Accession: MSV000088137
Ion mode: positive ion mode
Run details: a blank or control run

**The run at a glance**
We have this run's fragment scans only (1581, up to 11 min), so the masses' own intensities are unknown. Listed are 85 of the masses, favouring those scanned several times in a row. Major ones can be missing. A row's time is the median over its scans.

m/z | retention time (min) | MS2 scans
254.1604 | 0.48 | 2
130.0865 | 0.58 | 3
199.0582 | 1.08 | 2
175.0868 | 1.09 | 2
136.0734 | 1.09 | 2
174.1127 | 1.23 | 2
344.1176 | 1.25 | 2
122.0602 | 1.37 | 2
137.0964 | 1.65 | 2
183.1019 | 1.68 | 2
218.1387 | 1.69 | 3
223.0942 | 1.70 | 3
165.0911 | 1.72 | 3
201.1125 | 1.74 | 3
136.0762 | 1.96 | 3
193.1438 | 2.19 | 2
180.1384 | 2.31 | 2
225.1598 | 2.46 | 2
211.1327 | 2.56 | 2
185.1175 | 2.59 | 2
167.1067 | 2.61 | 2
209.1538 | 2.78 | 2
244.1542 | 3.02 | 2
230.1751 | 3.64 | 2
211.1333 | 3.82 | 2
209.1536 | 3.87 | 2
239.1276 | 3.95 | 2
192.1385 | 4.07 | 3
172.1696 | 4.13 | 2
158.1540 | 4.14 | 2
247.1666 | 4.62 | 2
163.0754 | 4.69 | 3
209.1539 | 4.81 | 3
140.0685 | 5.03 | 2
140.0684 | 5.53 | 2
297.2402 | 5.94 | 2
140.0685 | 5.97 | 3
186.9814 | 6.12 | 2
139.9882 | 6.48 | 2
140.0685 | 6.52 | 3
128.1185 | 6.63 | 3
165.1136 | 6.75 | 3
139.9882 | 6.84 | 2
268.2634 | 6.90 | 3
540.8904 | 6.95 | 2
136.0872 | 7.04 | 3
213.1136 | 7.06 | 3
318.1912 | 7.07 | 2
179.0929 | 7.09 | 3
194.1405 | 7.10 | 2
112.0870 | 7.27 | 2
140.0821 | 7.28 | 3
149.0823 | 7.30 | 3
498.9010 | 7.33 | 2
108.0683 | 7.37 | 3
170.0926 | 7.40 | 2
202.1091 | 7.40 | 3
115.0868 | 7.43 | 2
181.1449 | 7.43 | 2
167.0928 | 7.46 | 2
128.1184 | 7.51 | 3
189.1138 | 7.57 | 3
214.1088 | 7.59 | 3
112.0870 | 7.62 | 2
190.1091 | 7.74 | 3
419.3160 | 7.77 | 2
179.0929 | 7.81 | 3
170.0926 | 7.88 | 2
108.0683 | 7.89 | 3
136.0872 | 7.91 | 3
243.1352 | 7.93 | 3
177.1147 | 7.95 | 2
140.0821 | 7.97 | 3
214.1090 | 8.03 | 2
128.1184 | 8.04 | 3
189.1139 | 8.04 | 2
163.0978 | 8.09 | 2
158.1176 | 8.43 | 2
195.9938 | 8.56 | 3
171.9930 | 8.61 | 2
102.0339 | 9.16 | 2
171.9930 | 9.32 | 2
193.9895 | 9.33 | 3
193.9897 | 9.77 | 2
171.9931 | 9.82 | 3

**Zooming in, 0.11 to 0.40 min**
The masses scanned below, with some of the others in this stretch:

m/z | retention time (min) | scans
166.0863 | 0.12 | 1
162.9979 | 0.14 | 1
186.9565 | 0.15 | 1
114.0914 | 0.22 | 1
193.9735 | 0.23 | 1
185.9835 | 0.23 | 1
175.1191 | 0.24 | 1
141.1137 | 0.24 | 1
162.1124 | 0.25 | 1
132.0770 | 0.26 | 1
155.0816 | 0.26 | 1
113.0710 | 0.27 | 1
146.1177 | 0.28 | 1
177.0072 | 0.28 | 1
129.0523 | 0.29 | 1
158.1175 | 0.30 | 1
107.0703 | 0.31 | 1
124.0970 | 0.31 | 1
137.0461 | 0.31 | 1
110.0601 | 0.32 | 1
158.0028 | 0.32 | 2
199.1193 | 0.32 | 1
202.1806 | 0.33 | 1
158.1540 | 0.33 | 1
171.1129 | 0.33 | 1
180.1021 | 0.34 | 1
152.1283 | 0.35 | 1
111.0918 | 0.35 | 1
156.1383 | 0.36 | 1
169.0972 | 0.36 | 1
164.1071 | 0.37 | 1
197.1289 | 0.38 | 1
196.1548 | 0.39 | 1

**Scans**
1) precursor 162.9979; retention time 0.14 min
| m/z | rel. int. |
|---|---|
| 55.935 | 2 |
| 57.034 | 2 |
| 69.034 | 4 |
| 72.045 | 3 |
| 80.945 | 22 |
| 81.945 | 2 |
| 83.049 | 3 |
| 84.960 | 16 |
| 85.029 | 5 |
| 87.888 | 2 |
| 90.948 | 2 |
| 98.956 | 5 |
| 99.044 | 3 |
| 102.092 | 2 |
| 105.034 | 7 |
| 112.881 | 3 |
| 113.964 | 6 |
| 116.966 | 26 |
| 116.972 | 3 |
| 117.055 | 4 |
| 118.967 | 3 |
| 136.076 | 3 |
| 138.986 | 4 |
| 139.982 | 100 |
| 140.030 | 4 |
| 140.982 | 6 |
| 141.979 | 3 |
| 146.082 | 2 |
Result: Likely inorganic or metal-containing ion.

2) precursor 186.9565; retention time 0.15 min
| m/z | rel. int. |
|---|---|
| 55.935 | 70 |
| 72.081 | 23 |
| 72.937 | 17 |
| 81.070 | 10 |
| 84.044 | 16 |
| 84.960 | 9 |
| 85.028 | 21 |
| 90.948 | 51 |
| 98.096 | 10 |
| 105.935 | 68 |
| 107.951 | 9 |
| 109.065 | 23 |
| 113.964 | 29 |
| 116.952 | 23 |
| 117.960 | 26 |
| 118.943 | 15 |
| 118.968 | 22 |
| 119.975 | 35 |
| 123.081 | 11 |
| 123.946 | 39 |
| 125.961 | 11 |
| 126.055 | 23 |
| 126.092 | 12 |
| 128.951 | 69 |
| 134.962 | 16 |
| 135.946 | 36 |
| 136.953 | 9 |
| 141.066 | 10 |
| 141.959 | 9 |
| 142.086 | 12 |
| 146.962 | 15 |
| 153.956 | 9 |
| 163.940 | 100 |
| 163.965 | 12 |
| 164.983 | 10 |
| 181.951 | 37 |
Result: Likely inorganic or metal-containing ion.

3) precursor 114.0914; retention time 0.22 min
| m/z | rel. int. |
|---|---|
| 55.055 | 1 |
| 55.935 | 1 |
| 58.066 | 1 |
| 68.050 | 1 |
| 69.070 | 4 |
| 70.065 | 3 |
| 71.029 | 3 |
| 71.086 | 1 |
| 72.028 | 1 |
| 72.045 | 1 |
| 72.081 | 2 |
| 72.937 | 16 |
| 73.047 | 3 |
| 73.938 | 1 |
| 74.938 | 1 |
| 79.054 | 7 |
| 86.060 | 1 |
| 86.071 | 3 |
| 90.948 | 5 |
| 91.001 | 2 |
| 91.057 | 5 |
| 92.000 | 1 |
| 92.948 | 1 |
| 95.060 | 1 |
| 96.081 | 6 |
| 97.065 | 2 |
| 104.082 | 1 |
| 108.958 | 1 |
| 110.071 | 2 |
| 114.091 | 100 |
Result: The ion is C6H12NO+. This scan alone may not settle the call.

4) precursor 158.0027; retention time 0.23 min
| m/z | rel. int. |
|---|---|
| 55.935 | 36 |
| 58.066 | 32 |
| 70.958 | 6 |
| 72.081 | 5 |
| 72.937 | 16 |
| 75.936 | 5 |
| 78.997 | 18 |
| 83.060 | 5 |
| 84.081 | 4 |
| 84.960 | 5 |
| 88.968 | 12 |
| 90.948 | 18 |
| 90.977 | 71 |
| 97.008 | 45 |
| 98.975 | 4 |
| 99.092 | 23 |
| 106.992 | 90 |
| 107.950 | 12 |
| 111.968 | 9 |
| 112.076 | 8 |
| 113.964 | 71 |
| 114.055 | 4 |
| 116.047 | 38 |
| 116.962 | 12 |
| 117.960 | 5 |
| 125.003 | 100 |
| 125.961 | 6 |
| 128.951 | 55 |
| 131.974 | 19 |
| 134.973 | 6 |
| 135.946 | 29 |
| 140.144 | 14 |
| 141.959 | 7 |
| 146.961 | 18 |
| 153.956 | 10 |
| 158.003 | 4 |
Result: Likely inorganic or metal-containing ion. This scan alone may not settle the call.

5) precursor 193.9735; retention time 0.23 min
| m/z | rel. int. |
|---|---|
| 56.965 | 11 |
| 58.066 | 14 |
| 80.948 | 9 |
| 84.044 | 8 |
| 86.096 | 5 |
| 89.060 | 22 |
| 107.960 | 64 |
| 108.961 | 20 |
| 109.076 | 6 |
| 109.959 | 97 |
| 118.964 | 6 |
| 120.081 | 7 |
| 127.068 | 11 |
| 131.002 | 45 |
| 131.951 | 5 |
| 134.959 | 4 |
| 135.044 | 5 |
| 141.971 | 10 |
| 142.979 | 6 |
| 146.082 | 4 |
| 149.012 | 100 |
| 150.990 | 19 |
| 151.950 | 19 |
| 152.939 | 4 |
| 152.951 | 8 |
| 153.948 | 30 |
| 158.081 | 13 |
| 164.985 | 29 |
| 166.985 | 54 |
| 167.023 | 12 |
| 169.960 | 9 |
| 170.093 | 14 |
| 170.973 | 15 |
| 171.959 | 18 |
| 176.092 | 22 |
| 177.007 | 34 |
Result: Formula: undetermined. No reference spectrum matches.

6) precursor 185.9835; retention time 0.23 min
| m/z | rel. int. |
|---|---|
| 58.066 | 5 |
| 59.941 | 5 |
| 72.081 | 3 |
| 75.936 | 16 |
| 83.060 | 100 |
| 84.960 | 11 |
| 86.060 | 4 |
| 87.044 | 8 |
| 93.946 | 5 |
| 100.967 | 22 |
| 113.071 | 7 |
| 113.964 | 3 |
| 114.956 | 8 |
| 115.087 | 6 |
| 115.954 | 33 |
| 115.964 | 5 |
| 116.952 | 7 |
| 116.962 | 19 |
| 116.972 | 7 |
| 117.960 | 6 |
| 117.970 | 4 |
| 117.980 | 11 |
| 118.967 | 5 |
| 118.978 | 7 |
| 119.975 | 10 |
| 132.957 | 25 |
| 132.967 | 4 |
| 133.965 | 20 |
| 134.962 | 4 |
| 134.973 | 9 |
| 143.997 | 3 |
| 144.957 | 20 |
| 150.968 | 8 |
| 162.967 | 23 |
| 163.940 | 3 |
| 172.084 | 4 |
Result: Likely inorganic or metal-containing ion.

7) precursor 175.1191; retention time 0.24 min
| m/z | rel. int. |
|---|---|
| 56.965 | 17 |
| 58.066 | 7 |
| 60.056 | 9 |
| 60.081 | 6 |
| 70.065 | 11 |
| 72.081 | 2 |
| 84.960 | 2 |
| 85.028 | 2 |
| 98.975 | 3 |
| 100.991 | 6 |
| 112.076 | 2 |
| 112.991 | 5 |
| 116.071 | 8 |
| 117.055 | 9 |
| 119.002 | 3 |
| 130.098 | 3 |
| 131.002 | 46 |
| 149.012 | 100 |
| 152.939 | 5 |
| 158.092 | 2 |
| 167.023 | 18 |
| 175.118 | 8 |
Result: Tentative composition C6H15N4O2+. Much of the strong signal is not assigned to this ion.

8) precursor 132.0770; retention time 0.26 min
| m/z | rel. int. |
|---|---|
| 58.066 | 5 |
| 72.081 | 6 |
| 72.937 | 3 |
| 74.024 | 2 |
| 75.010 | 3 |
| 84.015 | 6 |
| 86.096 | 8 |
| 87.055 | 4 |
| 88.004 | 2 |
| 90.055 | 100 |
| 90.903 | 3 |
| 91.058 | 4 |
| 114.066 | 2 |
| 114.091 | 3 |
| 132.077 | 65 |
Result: Likely Creatine, CN(CC(=O)O)C(=N)N (C4H9N3O2, [M+H]+).
Assigned peaks: m/z 132.077 precursor | m/z 90.055 C3H8NO2+ | m/z 58.066 C3H8N+
Structure candidates for C4H9N3O2 [M+H]+, most likely first: Creatine, CN(CC(=O)O)C(=N)N (86%) | none of these (14%)

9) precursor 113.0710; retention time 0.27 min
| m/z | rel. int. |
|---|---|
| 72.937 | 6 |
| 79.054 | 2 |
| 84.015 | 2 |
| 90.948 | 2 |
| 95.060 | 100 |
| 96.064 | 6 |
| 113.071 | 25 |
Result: Tentative composition C5H9N2O+. This spectrum alone may not be enough to confirm it.
Assigned peaks: m/z 113.071 precursor | m/z 95.060 C5H7N2+
Structure candidates for C5H8N2O [M+H]+, most likely first: OCCc1c[nH]cn1 (18%) | none of these (82%)

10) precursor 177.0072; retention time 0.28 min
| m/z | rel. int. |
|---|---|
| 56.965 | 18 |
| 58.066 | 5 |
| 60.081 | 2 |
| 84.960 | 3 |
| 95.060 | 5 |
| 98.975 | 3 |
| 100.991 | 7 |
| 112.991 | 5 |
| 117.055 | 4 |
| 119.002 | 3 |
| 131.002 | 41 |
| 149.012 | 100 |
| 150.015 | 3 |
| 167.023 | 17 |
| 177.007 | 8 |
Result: Reads as calcium adduct ion (CaC4H9O5+).

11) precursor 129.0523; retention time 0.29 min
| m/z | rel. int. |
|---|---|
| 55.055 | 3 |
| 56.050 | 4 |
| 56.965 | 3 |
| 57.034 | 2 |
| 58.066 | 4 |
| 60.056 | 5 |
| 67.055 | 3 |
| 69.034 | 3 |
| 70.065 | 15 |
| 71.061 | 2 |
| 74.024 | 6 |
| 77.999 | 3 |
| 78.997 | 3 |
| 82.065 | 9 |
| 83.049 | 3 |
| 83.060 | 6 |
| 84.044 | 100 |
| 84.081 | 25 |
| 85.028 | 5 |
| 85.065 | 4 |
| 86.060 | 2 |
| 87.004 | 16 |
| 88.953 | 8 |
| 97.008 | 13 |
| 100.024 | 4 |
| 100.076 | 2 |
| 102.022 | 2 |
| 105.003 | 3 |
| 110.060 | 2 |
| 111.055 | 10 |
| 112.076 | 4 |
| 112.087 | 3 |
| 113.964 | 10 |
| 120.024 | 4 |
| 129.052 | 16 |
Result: Low-mass fragments fit 84.044 C4H6NO+, 83.060 C4H7N2+, 74.024 C2H4NO2+. Formula: undetermined. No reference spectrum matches.

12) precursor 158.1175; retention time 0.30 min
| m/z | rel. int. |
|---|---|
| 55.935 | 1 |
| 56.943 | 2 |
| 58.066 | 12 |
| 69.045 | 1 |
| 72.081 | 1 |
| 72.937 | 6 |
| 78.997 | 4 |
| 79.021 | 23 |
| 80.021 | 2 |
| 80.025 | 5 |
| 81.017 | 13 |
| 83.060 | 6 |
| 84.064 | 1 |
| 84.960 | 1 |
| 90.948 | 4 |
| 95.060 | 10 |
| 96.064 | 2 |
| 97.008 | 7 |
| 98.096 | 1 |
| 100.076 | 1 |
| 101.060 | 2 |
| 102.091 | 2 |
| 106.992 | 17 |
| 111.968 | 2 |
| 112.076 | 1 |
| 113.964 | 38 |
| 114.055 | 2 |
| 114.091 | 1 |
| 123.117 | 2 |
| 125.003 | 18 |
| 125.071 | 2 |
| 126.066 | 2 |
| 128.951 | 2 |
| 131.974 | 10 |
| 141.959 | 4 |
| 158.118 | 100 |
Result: Tentative composition C8H16NO2+.

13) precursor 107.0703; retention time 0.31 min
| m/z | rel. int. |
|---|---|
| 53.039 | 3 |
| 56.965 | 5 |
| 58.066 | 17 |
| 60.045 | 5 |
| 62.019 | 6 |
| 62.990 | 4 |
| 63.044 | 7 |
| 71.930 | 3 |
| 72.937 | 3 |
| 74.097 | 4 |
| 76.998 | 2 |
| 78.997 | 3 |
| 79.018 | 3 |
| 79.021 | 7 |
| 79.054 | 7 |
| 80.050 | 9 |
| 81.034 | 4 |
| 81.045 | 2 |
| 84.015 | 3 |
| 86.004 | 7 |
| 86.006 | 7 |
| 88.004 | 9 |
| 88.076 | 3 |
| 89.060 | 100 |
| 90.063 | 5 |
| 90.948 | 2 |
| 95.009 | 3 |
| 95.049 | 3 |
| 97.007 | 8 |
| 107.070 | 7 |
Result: Likely formula C4H10O3 ([M+H]+, ion C4H11O3+).
Assigned peaks: m/z 107.070 precursor | m/z 89.060 C4H9O2+ | m/z 63.044 C2H7O2+
Structure candidates for C4H10O3 [M+H]+, most likely first: Diethylene glycol, OCCOCCO (30%) | none of these (70%)

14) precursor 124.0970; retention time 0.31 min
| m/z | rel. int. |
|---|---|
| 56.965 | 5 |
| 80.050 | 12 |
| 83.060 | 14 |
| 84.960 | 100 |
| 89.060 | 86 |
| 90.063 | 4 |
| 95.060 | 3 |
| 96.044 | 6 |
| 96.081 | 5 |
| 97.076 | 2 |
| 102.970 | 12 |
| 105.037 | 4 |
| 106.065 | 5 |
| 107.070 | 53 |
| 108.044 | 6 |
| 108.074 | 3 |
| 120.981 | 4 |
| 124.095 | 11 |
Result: Comes out with scan 13, and together they fit one molecule, C4H10O3, as [M+H]+ there and [M+NH4]+ here. So this ion is probably C4H14NO3+.
Assigned peaks: m/z 107.070 C4H11O3+ | m/z 89.060 C4H9O2+

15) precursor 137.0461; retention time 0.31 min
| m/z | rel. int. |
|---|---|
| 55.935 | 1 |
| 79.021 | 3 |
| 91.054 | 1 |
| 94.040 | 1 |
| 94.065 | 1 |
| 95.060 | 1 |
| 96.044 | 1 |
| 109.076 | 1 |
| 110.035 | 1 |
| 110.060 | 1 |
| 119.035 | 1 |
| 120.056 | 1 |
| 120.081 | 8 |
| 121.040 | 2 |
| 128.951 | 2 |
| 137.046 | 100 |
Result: The ion is C5H5N4O+. This scan alone may not settle the call.

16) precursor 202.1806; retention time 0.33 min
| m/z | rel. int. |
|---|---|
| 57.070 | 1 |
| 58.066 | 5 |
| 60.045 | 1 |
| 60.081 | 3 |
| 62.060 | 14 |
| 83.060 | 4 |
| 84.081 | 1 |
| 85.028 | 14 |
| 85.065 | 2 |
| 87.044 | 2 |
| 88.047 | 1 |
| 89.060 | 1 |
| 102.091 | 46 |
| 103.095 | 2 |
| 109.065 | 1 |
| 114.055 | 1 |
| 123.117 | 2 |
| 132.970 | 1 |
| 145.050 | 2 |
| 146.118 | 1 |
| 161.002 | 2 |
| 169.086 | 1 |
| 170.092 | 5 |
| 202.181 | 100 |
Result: Level 3: C11H23NO2 | [M+H]+ | 4-Hydroxy-1-(2-hydroxyethyl)-2,2,6,6-tetramethylpiperidine or isomer | CC1(C)CC(O)CC(C)(C)N1CCO.
Assigned peaks: m/z 202.181 precursor | m/z 146.118 C7H16NO2+ | m/z 123.117 C9H15+ | m/z 102.091 C5H12NO+ | m/z 85.065 C5H9O+ | m/z 84.081 C5H10N+ | m/z 62.060 C2H8NO+ | m/z 60.045 C2H6NO+ | m/z 58.066 C3H8N+ | m/z 57.070 C4H9+

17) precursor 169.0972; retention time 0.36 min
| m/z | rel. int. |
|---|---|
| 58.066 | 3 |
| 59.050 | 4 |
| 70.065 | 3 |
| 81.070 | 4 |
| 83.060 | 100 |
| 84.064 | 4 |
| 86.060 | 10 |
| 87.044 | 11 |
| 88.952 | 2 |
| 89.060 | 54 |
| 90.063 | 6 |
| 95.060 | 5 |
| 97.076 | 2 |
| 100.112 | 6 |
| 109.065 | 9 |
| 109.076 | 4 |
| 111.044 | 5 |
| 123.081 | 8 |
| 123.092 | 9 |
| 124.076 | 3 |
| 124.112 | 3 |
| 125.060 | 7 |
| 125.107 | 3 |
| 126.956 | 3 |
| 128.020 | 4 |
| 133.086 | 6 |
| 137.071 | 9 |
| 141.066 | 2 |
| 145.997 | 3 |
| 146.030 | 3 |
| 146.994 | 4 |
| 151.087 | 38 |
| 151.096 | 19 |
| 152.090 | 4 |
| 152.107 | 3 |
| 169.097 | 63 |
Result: The ion is C8H13N2O2+.
Assigned peaks: m/z 169.097 precursor | m/z 151.087 C8H11N2O+ | m/z 137.071 C7H9N2O+ | m/z 125.060 C7H9O2+ | m/z 123.092 C7H11N2+ | m/z 111.044 C6H7O2+ | m/z 109.076 C6H9N2+ | m/z 109.065 C7H9O+ | m/z 95.060 C5H7N2+ | m/z 87.044 C4H7O2+ | m/z 86.060 C4H8NO+ | m/z 83.060 C4H7N2+ | m/z 81.070 C6H9+ | m/z 59.050 C3H7O+

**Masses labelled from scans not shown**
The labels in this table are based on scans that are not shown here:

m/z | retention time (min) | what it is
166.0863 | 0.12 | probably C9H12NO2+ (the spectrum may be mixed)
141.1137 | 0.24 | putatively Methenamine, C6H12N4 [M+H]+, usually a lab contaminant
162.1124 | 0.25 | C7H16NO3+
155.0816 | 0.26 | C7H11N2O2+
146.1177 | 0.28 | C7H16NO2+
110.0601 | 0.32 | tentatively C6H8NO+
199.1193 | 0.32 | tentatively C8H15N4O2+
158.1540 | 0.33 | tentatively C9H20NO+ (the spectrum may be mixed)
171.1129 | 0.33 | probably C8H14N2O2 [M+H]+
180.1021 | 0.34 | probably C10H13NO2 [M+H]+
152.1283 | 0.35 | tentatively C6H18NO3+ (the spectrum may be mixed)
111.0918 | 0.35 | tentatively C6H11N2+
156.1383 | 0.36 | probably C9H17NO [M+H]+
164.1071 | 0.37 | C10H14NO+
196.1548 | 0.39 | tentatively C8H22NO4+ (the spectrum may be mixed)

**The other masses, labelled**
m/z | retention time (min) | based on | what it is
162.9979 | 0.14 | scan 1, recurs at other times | probably an inorganic or metal-containing ion (perhaps background, or a peak's tail)
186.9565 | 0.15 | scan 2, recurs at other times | probably an inorganic or metal-containing ion (perhaps background, or a peak's tail)
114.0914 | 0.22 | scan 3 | probably C6H12NO+
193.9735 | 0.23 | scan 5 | unassigned
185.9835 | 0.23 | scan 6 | probably an inorganic or metal-containing ion
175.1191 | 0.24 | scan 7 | tentatively C6H15N4O2+ (the spectrum may be mixed)
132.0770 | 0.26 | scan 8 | likely Creatine, C4H9N3O2 [M+H]+
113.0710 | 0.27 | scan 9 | tentatively C5H9N2O+
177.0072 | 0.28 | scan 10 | probably a calcium adduct ion
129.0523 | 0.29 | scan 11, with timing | probably [M+Na]+ of the molecule that gives 107.0703 (C4H10O3)
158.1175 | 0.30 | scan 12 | tentatively C8H16NO2+
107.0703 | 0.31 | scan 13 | probably C4H10O3 [M+H]+
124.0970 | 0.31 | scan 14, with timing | probably [M+NH4]+ of the molecule that gives 107.0703 (C4H10O3)
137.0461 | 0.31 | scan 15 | probably C5H5N4O+
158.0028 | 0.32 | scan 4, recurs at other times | probably an inorganic or metal-containing ion (perhaps background, or a peak's tail)
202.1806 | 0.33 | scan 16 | tentatively 4-Hydroxy-1-(2-hydroxyethyl)-2,2,6,6-tetramethylpiperidine or an isomer, C11H23NO2 [M+H]+, usually a lab contaminant
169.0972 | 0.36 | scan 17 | C8H13N2O2+
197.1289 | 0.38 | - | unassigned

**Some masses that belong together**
- At 0.31 min, 3 masses probably come from one molecule, C4H10O3: 107.0703 [M+H]+, 129.0523 [M+Na]+ and 124.0970 [M+NH4]+.